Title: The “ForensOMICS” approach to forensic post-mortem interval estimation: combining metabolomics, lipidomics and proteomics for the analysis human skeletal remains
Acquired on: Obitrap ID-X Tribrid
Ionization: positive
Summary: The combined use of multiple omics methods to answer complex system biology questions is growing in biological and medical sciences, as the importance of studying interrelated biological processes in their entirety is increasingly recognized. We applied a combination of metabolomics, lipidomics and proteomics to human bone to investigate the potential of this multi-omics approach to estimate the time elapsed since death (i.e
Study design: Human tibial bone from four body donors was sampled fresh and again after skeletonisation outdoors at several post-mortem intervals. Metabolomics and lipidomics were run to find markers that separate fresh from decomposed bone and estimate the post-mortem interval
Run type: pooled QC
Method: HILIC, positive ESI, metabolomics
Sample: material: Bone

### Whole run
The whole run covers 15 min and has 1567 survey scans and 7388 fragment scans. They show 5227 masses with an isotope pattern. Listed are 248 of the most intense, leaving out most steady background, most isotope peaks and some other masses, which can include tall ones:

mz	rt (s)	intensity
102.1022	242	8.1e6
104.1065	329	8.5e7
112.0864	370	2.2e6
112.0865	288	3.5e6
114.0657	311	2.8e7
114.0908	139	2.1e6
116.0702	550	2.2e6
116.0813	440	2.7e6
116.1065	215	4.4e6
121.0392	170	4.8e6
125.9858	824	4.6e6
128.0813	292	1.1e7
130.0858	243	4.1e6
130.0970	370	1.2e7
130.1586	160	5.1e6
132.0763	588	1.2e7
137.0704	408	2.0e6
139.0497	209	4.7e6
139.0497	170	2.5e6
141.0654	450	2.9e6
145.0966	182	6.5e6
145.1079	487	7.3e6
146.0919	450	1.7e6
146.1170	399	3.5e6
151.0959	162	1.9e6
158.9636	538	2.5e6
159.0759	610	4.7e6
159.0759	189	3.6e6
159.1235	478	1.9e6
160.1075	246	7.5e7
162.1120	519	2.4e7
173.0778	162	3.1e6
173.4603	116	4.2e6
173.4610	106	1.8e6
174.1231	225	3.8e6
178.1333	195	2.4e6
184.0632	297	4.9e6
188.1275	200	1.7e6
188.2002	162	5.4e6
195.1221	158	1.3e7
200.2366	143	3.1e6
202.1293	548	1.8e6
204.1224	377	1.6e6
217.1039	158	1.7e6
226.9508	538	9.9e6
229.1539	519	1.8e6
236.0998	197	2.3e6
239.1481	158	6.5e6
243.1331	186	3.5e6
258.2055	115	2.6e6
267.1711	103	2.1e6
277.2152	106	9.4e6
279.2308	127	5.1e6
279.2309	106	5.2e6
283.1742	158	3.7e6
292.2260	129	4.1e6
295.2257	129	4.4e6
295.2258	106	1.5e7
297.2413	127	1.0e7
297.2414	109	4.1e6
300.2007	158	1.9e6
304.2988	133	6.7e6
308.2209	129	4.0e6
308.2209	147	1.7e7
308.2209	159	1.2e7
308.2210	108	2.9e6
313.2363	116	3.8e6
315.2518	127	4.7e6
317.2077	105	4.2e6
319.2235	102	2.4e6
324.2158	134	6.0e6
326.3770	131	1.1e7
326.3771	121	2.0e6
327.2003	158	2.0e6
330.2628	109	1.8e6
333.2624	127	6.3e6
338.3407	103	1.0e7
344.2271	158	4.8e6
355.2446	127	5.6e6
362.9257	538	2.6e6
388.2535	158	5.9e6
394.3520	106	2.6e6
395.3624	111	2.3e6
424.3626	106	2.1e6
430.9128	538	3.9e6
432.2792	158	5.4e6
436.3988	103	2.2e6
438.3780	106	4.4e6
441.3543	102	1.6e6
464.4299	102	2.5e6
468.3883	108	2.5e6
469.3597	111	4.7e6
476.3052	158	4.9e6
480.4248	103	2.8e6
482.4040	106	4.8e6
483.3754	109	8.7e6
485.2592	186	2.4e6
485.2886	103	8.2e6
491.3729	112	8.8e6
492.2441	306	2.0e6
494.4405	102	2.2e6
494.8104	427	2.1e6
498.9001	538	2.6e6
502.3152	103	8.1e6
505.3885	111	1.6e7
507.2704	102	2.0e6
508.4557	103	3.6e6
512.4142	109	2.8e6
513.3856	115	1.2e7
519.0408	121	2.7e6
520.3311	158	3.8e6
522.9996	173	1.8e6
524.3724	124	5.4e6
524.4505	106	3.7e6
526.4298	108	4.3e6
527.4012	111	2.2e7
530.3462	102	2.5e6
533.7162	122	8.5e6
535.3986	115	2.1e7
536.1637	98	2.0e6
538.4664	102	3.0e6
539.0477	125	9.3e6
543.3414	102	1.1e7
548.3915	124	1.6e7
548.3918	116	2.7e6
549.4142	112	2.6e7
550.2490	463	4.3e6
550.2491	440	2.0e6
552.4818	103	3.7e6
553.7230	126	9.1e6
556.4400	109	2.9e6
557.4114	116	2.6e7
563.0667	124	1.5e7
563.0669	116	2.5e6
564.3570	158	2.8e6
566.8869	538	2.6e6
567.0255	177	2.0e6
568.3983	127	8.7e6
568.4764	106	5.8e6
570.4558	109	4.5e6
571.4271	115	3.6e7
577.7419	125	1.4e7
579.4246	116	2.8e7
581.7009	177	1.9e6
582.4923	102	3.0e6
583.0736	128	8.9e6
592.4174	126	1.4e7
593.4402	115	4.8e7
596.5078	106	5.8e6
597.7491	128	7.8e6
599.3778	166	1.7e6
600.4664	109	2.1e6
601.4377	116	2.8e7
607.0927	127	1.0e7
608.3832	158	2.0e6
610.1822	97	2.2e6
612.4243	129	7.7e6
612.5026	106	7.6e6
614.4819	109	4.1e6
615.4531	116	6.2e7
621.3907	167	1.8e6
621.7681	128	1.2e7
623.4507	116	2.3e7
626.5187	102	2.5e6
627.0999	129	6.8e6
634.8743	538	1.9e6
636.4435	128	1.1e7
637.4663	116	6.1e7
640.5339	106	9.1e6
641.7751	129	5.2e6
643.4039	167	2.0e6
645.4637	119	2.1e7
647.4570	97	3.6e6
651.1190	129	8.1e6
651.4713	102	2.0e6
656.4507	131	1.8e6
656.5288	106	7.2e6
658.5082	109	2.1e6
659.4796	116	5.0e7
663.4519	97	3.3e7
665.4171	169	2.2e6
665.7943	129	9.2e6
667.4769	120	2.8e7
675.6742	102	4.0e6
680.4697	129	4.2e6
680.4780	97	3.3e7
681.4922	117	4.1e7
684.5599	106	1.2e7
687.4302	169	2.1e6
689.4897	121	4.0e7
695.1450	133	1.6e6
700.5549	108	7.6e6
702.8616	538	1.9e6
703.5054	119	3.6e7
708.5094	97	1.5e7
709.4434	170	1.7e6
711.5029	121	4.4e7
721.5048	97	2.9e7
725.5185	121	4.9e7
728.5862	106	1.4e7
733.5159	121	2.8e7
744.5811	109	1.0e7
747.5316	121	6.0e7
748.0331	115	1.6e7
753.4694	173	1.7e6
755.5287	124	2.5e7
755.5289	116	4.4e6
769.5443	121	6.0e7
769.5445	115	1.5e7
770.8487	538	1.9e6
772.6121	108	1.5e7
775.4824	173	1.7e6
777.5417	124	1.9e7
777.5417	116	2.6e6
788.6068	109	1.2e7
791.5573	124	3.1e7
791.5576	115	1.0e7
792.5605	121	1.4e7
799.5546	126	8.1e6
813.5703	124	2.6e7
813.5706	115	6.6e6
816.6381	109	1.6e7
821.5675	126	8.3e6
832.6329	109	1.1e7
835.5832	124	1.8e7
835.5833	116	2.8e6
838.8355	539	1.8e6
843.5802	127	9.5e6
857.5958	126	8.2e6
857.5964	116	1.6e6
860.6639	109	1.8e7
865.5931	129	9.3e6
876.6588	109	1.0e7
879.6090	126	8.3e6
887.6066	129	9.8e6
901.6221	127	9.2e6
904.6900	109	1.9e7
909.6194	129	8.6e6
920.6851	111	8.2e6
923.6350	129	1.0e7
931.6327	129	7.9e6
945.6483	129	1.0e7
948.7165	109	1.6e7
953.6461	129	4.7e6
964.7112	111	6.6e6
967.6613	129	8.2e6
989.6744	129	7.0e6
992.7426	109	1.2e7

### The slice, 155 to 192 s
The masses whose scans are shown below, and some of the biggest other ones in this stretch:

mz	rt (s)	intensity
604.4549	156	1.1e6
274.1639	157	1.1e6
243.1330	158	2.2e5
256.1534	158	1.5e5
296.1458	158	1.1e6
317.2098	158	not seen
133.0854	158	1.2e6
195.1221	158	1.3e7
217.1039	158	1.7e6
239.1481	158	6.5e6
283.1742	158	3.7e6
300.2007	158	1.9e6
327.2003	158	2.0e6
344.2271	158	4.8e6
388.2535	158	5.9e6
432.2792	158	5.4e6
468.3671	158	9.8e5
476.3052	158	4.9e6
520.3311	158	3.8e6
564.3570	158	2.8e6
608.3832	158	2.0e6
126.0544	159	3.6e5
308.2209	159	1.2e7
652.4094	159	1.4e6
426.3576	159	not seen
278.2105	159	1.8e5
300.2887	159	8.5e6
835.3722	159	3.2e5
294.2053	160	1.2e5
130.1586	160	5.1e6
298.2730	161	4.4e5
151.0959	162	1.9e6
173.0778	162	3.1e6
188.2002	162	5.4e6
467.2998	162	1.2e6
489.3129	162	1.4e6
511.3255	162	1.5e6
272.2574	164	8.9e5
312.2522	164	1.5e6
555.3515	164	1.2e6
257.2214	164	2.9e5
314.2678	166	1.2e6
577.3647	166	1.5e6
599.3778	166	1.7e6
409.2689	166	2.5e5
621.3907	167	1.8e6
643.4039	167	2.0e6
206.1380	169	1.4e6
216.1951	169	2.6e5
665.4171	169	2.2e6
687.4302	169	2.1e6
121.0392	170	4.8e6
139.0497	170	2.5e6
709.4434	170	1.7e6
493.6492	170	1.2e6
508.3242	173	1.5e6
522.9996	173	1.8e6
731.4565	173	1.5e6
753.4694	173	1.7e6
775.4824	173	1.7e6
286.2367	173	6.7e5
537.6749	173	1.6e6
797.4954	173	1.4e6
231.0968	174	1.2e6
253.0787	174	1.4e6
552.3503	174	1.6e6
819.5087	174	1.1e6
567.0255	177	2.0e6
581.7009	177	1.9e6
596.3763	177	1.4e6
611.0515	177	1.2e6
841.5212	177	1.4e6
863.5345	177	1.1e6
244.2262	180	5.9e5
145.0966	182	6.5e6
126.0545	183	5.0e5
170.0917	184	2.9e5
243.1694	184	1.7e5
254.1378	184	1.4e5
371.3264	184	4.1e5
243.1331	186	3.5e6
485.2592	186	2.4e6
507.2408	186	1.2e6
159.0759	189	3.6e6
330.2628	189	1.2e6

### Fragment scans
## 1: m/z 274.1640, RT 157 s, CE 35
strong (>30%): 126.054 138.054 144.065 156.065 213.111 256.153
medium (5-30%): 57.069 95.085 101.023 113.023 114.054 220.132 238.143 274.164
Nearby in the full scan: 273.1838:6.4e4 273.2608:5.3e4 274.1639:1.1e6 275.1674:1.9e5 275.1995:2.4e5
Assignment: Composition C13H24NO5+; not identified further.
Peaks:
57.069 C4H9+
95.085 C7H11+
101.023 C4H5O3+
113.023 C5H5O3+
114.054 C5H8NO2+
126.054 C6H8NO2+
138.054 C7H8NO2+
144.065 C6H10NO3+
156.065 C7H10NO3+
213.111 C11H17O4+
220.132 C13H18NO2+
238.143 C13H20NO3+
256.153 C13H22NO4+
274.164 C13H24NO5+ (precursor)

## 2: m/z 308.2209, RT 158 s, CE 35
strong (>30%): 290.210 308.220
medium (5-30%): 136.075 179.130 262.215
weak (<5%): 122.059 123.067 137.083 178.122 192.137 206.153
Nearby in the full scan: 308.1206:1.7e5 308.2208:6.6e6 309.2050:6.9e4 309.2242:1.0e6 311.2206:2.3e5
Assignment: Likely formula C18H29NO3 ([M+H]+, ion C18H30NO3+). Likely class: Pyridines and derivatives.
Peaks:
122.059 C7H8NO+
136.075 C8H10NO+
179.130 C11H17NO+•
192.137 C12H18NO+
262.215 C17H28NO+
290.210 C18H28NO2+
308.220 C18H30NO3+ (precursor)

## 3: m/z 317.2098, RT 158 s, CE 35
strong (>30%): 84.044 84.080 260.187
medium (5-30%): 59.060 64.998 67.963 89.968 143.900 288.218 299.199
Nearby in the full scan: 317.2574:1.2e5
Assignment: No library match. No formula scored well. Precursor loses H2O to 299.199.

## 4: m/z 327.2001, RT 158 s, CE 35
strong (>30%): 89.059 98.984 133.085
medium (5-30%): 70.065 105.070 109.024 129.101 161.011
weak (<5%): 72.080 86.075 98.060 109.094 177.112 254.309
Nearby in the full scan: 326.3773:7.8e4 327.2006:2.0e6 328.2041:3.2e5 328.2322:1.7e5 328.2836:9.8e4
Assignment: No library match. No formula scored well.

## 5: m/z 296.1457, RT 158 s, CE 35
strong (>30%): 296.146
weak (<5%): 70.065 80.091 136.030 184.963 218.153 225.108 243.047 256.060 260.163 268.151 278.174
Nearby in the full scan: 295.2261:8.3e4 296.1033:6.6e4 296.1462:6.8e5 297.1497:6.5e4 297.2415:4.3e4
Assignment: Ion formula probably C13H23NNaO5+. Another ion of the same compound would help confirm this.

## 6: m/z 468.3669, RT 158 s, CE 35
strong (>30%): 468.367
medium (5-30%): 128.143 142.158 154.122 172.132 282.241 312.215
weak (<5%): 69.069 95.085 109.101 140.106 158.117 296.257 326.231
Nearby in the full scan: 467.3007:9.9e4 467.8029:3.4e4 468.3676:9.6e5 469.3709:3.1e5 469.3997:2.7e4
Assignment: Ion formula probably C27H50NO5+.
Peaks:
69.069 C5H9+
95.085 C7H11+
109.101 C8H13+
128.143 C8H18N+
140.106 C8H14NO+
142.158 C9H20N+
154.122 C9H16NO+
158.117 C8H16NO2+
172.132 C9H18NO2+
282.241 C17H32NO2+
296.257 C18H34NO2+
312.215 C17H30NO4+
326.231 C18H32NO4+
468.367 C27H50NO5+ (precursor)

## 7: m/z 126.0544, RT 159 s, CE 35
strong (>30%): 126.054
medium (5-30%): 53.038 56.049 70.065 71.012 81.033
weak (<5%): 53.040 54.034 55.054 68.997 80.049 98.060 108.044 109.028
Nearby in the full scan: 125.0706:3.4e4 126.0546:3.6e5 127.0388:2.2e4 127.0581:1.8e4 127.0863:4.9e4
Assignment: Composition C6H8NO2+; not identified further.
Peaks:
53.038 C4H5+
54.034 C3H4N+
55.054 C4H7+
56.049 C3H6N+
68.997 C3HO2+
70.065 C4H8N+
71.012 C3H3O2+
80.049 C5H6N+
81.033 C5H5O+
98.060 C5H8NO+
108.044 C6H6NO+
109.028 C6H5O2+
126.054 C6H8NO2+ (precursor)

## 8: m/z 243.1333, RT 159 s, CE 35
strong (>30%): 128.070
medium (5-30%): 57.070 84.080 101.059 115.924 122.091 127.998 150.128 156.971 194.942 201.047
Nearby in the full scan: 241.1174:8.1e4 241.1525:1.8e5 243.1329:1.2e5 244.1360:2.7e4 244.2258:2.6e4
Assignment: Ion formula probably C11H19N2O4+. Likely class: Carboxylic acids and derivatives.
Peaks:
57.070 C4H9+
84.080 C5H10N+
101.059 C5H9O2+
127.998 C4H2NO4+
128.070 C6H10NO2+

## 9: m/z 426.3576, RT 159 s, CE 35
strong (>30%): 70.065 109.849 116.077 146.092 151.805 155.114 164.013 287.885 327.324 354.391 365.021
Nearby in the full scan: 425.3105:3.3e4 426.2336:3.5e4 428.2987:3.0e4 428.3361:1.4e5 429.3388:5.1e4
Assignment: Ion formula probably C25H48NO4+. A better scan would help confirm this. Some main peaks are unassigned, so the spectrum may be mixed.

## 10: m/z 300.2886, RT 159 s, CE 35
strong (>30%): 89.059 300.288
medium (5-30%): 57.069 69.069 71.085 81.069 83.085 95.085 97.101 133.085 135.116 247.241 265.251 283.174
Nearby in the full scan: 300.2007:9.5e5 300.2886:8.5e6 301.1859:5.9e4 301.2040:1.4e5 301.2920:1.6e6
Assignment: Composition C18H38NO2+; not identified further.
Peaks:
57.069 C4H9+
69.069 C5H9+
71.085 C5H11+
81.069 C6H9+
83.085 C6H11+
95.085 C7H11+
97.101 C7H13+
135.116 C10H15+
247.241 C18H31+
265.251 C18H33O+
300.288 C18H38NO2+ (precursor)

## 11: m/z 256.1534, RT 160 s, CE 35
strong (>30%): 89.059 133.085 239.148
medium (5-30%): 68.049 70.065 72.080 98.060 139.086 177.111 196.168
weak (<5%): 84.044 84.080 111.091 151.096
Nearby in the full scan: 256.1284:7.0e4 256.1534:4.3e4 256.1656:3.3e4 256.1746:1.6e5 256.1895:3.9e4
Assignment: Comes out with scan 1, whose fragments include this mass, so it may be a piece formed before the scan. Going by this scan only: Composition C13H22NO4+; not identified further. A better scan would help confirm this. The spectrum may be mixed.
Peaks:
68.049 C4H6N+
70.065 C4H8N+
72.080 C4H10N+
84.044 C4H6NO+
84.080 C5H10N+
89.059 C4H9O2+
98.060 C5H8NO+
133.085 C6H13O3+
151.096 C6H15O4+
177.111 C8H17O4+

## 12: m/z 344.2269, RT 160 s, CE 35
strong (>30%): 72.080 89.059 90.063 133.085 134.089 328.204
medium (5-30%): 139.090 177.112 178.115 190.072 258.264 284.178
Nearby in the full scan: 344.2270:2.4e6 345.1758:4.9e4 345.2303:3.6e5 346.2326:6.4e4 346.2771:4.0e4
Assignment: Composition C14H34NO8+; not identified further. Likely class: Organooxygen compounds.
Peaks:
89.059 C4H9O2+
133.085 C6H13O3+
177.112 C8H17O4+

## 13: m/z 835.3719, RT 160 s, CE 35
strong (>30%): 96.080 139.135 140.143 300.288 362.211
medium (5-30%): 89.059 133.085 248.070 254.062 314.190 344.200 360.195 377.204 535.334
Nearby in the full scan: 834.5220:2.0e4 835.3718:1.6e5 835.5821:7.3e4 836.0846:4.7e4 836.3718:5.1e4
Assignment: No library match. No formula scored well.

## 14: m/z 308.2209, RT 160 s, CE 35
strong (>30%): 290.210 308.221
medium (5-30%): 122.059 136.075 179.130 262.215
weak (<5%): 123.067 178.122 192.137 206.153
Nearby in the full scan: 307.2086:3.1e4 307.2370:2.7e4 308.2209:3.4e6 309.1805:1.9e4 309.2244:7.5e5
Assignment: Likely formula C18H29NO3 ([M+H]+, ion C18H30NO3+). Likely class: Pyridines and derivatives.
Peaks:
122.059 C7H8NO+
136.075 C8H10NO+
179.130 C11H17NO+•
192.137 C12H18NO+
262.215 C17H28NO+
290.210 C18H28NO2+
308.221 C18H30NO3+ (precursor)

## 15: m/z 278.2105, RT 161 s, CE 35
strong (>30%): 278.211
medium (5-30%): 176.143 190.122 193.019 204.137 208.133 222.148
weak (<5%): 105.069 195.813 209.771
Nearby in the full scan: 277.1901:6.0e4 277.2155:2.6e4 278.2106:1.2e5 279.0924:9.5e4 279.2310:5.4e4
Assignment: Composition C17H28NO2+; not identified further.
Peaks:
105.069 C8H9+
176.143 C12H18N+
190.122 C12H16NO+
204.137 C13H18NO+
208.133 C12H18NO2+
222.148 C13H20NO2+
278.211 C17H28NO2+ (precursor)

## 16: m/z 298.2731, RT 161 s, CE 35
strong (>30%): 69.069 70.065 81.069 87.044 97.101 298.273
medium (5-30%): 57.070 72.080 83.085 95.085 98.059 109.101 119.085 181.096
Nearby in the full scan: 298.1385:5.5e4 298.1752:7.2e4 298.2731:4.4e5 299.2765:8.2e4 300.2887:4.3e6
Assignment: Composition C18H36NO2+; not identified further. Likely class: Fatty Acyls.
Peaks:
57.070 C4H9+
69.069 C5H9+
81.069 C6H9+
83.085 C6H11+
87.044 C4H7O2+
95.085 C7H11+
97.101 C7H13+
109.101 C8H13+
119.085 C9H11+
298.273 C18H36NO2+ (precursor)

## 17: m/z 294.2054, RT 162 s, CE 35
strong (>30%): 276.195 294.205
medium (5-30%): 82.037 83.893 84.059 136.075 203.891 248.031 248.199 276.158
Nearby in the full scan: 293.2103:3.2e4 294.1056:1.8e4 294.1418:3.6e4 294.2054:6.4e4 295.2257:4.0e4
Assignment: Composition C17H28NO3+; not identified further.
Peaks:
136.075 C8H10NO+
248.199 C16H26NO+
276.195 C17H26NO2+
294.205 C17H28NO3+ (precursor)

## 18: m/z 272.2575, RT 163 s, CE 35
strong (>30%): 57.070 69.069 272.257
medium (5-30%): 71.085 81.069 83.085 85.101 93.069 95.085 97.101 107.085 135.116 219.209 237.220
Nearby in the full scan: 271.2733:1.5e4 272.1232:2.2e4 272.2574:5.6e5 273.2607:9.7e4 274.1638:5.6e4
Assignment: Composition C16H34NO2+; not identified further. Likely class: Fatty Acyls.
Peaks:
57.070 C4H9+
69.069 C5H9+
71.085 C5H11+
81.069 C6H9+
83.085 C6H11+
85.101 C6H13+
93.069 C7H9+
95.085 C7H11+
97.101 C7H13+
107.085 C8H11+
135.116 C10H15+
219.209 C16H27+
237.220 C16H29O+
272.257 C16H34NO2+ (precursor)

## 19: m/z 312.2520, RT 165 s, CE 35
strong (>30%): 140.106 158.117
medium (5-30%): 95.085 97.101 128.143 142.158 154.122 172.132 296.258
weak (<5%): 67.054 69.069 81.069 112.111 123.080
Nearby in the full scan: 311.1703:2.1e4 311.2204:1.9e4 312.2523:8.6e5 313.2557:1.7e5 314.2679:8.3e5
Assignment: Composition C18H34NO3+; not identified further.
Peaks:
69.069 C5H9+
95.085 C7H11+
97.101 C7H13+
112.111 C7H14N+
128.143 C8H18N+
140.106 C8H14NO+
142.158 C9H20N+
154.122 C9H16NO+
158.117 C8H16NO2+
172.132 C9H18NO2+

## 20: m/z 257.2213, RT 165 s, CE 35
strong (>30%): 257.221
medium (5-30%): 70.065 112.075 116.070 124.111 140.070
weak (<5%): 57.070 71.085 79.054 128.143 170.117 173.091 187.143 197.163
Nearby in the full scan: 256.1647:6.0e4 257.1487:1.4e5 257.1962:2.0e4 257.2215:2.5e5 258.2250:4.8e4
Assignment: Ion formula probably C14H29N2O2+.
Peaks:
57.070 C4H9+
70.065 C4H8N+
71.085 C5H11+
79.054 C6H7+
112.075 C6H10NO+
116.070 C5H10NO2+
124.111 C8H14N+
128.143 C8H18N+
140.070 C7H10NO2+
170.117 C9H16NO2+
187.143 C9H19N2O2+
197.163 C11H21N2O+
257.221 C14H29N2O2+ (precursor)

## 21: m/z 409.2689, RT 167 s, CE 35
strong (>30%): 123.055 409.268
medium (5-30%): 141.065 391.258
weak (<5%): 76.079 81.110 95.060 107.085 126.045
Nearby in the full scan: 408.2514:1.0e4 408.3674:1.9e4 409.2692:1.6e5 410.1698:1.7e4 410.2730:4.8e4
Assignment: Ion formula probably C22H37N2O5+.
Peaks:
95.060 C5H7N2+
107.085 C8H11+
123.055 C6H7N2O+
141.065 C6H9N2O2+
391.258 C22H35N2O4+
409.268 C22H37N2O5+ (precursor)

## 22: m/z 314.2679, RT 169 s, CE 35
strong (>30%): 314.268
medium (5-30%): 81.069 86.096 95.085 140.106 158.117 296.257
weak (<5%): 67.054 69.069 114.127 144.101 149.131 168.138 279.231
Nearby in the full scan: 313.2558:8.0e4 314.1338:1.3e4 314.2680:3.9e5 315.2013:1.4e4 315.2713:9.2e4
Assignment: Composition C18H36NO3+; not identified further.
Peaks:
67.054 C5H7+
69.069 C5H9+
81.069 C6H9+
86.096 C5H12N+
95.085 C7H11+
114.127 C7H16N+
140.106 C8H14NO+
144.101 C7H14NO2+
149.131 C11H17+
158.117 C8H16NO2+
168.138 C10H18NO+
279.231 C18H31O2+
296.257 C18H34NO2+
314.268 C18H36NO3+ (precursor)

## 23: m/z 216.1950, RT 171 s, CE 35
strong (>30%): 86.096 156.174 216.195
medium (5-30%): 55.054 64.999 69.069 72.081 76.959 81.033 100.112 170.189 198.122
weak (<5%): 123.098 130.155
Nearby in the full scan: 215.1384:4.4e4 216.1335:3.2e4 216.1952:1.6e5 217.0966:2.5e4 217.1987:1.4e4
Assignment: Likely formula C12H25NO2 ([M+H]+, ion C12H26NO2+). Likely class: Carboxylic acids and derivatives.
Peaks:
55.054 C4H7+
69.069 C5H9+
72.081 C4H10N+
81.033 C5H5O+
86.096 C5H12N+
100.112 C6H14N+
156.174 C10H22N+
170.189 C11H24N+
216.195 C12H26NO2+ (precursor)

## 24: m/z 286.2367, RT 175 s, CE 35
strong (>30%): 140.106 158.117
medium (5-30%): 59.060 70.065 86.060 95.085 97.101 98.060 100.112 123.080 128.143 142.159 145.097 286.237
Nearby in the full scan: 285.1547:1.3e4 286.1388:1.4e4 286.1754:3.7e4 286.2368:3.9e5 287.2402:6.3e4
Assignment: Likely formula C16H31NO3 ([M+H]+, ion C16H32NO3+).
Peaks:
70.065 C4H8N+
86.060 C4H8NO+
95.085 C7H11+
97.101 C7H13+
98.060 C5H8NO+
100.112 C6H14N+
123.080 C8H11O+
128.143 C8H18N+
140.106 C8H14NO+
142.159 C9H20N+
158.117 C8H16NO2+
286.237 C16H32NO3+ (precursor)

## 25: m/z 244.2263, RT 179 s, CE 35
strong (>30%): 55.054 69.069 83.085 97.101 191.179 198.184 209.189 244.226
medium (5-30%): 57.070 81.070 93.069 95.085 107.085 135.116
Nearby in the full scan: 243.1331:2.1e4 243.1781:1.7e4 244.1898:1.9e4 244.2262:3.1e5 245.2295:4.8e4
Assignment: Composition C14H30NO2+; not identified further.
Peaks:
55.054 C4H7+
57.070 C4H9+
69.069 C5H9+
81.070 C6H9+
83.085 C6H11+
93.069 C7H9+
95.085 C7H11+
97.101 C7H13+
107.085 C8H11+
191.179 C14H23+
198.184 C12H24NO+
209.189 C14H25O+
244.226 C14H30NO2+ (precursor)

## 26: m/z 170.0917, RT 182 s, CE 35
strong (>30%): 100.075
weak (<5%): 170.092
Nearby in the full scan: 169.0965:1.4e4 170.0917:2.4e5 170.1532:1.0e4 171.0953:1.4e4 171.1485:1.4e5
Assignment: Likely formula C7H11N3O2 ([M+H]+, ion C7H12N3O2+).
Peaks:
100.075 C5H10NO+
170.092 C7H12N3O2+ (precursor)
Structure candidates for C7H11N3O2 [M+H]+, most likely first:
COC1CC2C(=O)N=C(N)N2C1 (46%)
none of these (54%)

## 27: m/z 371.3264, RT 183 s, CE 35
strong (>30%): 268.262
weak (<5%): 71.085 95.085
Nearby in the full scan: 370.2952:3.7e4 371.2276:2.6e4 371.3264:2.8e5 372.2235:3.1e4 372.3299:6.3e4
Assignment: Composition C21H43N2O3+; not identified further.
Peaks:
268.262 C17H34NO+

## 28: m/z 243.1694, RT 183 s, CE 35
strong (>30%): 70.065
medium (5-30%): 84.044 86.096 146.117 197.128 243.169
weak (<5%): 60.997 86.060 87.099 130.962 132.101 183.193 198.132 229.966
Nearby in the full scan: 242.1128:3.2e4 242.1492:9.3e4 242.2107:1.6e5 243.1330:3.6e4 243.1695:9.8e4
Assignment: Likely formula C12H22N2O3 ([M+H]+, ion C12H23N2O3+). Likely class: Carboxylic acids and derivatives.
Peaks:
70.065 C4H8N+
84.044 C4H6NO+
86.096 C5H12N+
146.117 C7H16NO2+
197.128 C10H17N2O2+
243.169 C12H23N2O3+ (precursor)

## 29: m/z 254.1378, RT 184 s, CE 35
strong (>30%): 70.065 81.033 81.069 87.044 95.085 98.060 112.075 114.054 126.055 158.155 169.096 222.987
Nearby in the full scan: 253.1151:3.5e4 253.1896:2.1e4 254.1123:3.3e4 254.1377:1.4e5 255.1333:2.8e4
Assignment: Ion formula probably C13H20NO4+.
Peaks:
70.065 C4H8N+
81.033 C5H5O+
81.069 C6H9+
87.044 C4H7O2+
95.085 C7H11+
98.060 C5H8NO+
112.075 C6H10NO+
114.054 C5H8NO2+
126.055 C6H8NO2+

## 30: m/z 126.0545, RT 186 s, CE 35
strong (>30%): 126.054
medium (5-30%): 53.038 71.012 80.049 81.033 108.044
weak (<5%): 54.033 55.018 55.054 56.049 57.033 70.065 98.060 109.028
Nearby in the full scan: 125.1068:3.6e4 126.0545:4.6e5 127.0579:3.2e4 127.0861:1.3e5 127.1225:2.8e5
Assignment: Composition C6H8NO2+; not identified further.
Peaks:
53.038 C4H5+
54.033 C3H4N+
55.018 C3H3O+
55.054 C4H7+
56.049 C3H6N+
57.033 C3H5O+
70.065 C4H8N+
71.012 C3H3O2+
80.049 C5H6N+
81.033 C5H5O+
98.060 C5H8NO+
108.044 C6H6NO+
109.028 C6H5O2+
126.054 C6H8NO2+ (precursor)

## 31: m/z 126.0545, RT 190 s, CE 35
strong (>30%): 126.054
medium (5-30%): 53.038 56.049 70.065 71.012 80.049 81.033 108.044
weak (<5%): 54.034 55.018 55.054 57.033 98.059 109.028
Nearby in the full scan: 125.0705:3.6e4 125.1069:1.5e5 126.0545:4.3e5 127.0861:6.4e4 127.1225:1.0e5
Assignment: Composition C6H8NO2+; not identified further. May be an in-source fragment.
Peaks:
53.038 C4H5+
54.034 C3H4N+
55.018 C3H3O+
55.054 C4H7+
56.049 C3H6N+
57.033 C3H5O+
70.065 C4H8N+
71.012 C3H3O2+
80.049 C5H6N+
81.033 C5H5O+
98.059 C5H8NO+
108.044 C6H6NO+
109.028 C6H5O2+
126.054 C6H8NO2+ (precursor)

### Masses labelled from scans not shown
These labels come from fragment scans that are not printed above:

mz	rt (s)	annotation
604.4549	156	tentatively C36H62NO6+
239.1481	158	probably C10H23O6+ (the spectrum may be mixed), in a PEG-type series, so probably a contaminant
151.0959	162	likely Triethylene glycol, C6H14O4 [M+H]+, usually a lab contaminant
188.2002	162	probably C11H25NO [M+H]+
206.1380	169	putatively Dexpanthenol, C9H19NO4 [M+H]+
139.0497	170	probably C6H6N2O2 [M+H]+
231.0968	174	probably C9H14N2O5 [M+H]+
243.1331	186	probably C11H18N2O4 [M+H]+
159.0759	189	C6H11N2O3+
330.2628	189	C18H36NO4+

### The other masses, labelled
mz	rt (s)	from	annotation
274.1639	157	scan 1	C13H24NO5+
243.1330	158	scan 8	tentatively C11H19N2O4+
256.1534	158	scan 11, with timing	C13H22NO4+, probably an in-source fragment of the molecule that gives 274.1639 (C13H24NO5+)
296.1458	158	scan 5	tentatively C13H23NNaO5+
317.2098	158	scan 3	unknown
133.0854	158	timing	probably an in-source fragment of the molecule that gives 344.2271 (C14H34NO8+), in a PEG-type series, so probably a contaminant
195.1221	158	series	probably a PEG-type polymer or detergent, in a series 44.026 Da apart in neutral mass
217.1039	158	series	probably a PEG-type polymer or detergent, in a series 44.026 Da apart in neutral mass
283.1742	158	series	probably a PEG-type polymer or detergent, in a series 44.026 Da apart in neutral mass
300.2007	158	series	probably a PEG-type polymer or detergent, in a series 44.026 Da apart in neutral mass
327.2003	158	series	probably a PEG-type polymer or detergent, in a series 44.026 Da apart in neutral mass
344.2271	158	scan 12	C14H34NO8+, in a PEG-type series, so probably a contaminant
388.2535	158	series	probably a PEG-type polymer or detergent, in a series 44.026 Da apart in neutral mass
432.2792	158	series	probably a PEG-type polymer or detergent, in a series 44.026 Da apart in neutral mass
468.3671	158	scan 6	tentatively C27H50NO5+
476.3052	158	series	probably a PEG-type polymer or detergent, in a series 44.026 Da apart in neutral mass
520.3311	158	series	probably a PEG-type polymer or detergent, in a series 44.026 Da apart in neutral mass
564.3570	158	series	probably a PEG-type polymer or detergent, in a series 44.026 Da apart in neutral mass
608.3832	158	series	probably a PEG-type polymer or detergent, in a series 44.026 Da apart in neutral mass
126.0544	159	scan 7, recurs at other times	C6H8NO2+ (perhaps background, or a peak's tail)
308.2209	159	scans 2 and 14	probably C18H29NO3 [M+H]+
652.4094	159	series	probably a PEG-type polymer or detergent, in a series 44.026 Da apart in neutral mass
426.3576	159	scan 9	tentatively C25H48NO4+ (the spectrum may be mixed) (not in the survey scan, so doubtful)
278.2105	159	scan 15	C17H28NO2+
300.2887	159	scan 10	C18H38NO2+
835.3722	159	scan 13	unknown
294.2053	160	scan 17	C17H28NO3+
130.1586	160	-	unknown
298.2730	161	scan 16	C18H36NO2+
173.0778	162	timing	probably [M+Na]+ of the molecule that gives 151.0959 (likely Triethylene glycol), usually a lab contaminant
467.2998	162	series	probably a PEG-type polymer or detergent, in a series 44.026 Da apart in neutral mass
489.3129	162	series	probably a PEG-type polymer or detergent, in a series 44.026 Da apart in neutral mass
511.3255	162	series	probably a PEG-type polymer or detergent, in a series 44.026 Da apart in neutral mass
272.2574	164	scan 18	C16H34NO2+
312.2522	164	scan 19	C18H34NO3+
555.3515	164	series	probably a PEG-type polymer or detergent, in a series 44.026 Da apart in neutral mass
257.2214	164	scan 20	tentatively C14H29N2O2+
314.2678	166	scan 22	C18H36NO3+
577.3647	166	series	probably a PEG-type polymer or detergent, in a series 44.026 Da apart in neutral mass
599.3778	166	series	probably a PEG-type polymer or detergent, in a series 44.026 Da apart in neutral mass
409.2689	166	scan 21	tentatively C22H37N2O5+
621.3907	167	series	probably a PEG-type polymer or detergent, in a series 44.026 Da apart in neutral mass
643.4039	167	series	probably a PEG-type polymer or detergent, in a series 44.026 Da apart in neutral mass
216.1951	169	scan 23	probably C12H25NO2 [M+H]+
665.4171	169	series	probably a PEG-type polymer or detergent, in a series 44.026 Da apart in neutral mass
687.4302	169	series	probably a PEG-type polymer or detergent, in a series 44.026 Da apart in neutral mass
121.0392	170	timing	probably [M+H-H2O]+ of the molecule that gives 139.0497 (C6H6N2O2)
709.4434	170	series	probably a PEG-type polymer or detergent, in a series 44.026 Da apart in neutral mass
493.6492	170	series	probably a PEG-type polymer or detergent, in a series 44.026 Da apart in neutral mass
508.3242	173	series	probably a PEG-type polymer or detergent, in a series 44.026 Da apart in neutral mass
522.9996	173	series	probably a PEG-type polymer or detergent, in a series 44.026 Da apart in neutral mass
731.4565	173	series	probably a PEG-type polymer or detergent, in a series 44.026 Da apart in neutral mass
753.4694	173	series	probably a PEG-type polymer or detergent, in a series 44.026 Da apart in neutral mass
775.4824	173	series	probably a PEG-type polymer or detergent, in a series 44.026 Da apart in neutral mass
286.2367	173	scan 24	probably C16H31NO3 [M+H]+
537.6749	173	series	probably a PEG-type polymer or detergent, in a series 44.026 Da apart in neutral mass
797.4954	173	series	probably a PEG-type polymer or detergent, in a series 44.026 Da apart in neutral mass
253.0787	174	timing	probably [M+Na]+ of the molecule that gives 231.0968 (C9H14N2O5)
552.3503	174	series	probably a PEG-type polymer or detergent, in a series 44.026 Da apart in neutral mass
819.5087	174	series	probably a PEG-type polymer or detergent, in a series 44.026 Da apart in neutral mass
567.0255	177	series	probably a PEG-type polymer or detergent, in a series 44.026 Da apart in neutral mass
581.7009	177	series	probably a PEG-type polymer or detergent, in a series 44.026 Da apart in neutral mass
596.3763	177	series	probably a PEG-type polymer or detergent, in a series 44.026 Da apart in neutral mass
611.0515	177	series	probably a PEG-type polymer or detergent, in a series 44.026 Da apart in neutral mass
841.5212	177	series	probably a PEG-type polymer or detergent, in a series 44.026 Da apart in neutral mass
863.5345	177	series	probably a PEG-type polymer or detergent, in a series 44.026 Da apart in neutral mass
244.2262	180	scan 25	C14H30NO2+
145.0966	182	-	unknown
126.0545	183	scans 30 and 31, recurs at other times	C6H8NO2+ (perhaps background, or a peak's tail)
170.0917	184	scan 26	probably C7H11N3O2 [M+H]+
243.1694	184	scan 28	probably C12H22N2O3 [M+H]+
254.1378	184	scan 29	tentatively C13H20NO4+
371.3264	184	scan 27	C21H43N2O3+
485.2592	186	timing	probably [2M+H]+ of the molecule that gives 243.1331 (C11H18N2O4)
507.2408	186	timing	probably [2M+Na]+ of the molecule that gives 243.1331 (C11H18N2O4)

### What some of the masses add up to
- At 162 s, 2 masses probably come from one molecule, likely Triethylene glycol (C6H14O4), usually a lab contaminant: 151.0959 [M+H]+ and 173.0778 [M+Na]+.
- At 170 s, 2 masses probably come from one molecule, C6H6N2O2: 139.0497 [M+H]+ and 121.0392 [M+H-H2O]+.
- At 174 s, 2 masses probably come from one molecule, C9H14N2O5: 231.0968 [M+H]+ and 253.0787 [M+Na]+.
- At 186 s, 3 masses probably come from one molecule, C11H18N2O4: 243.1331 [M+H]+, 485.2592 [2M+H]+ and 507.2408 [2M+Na]+.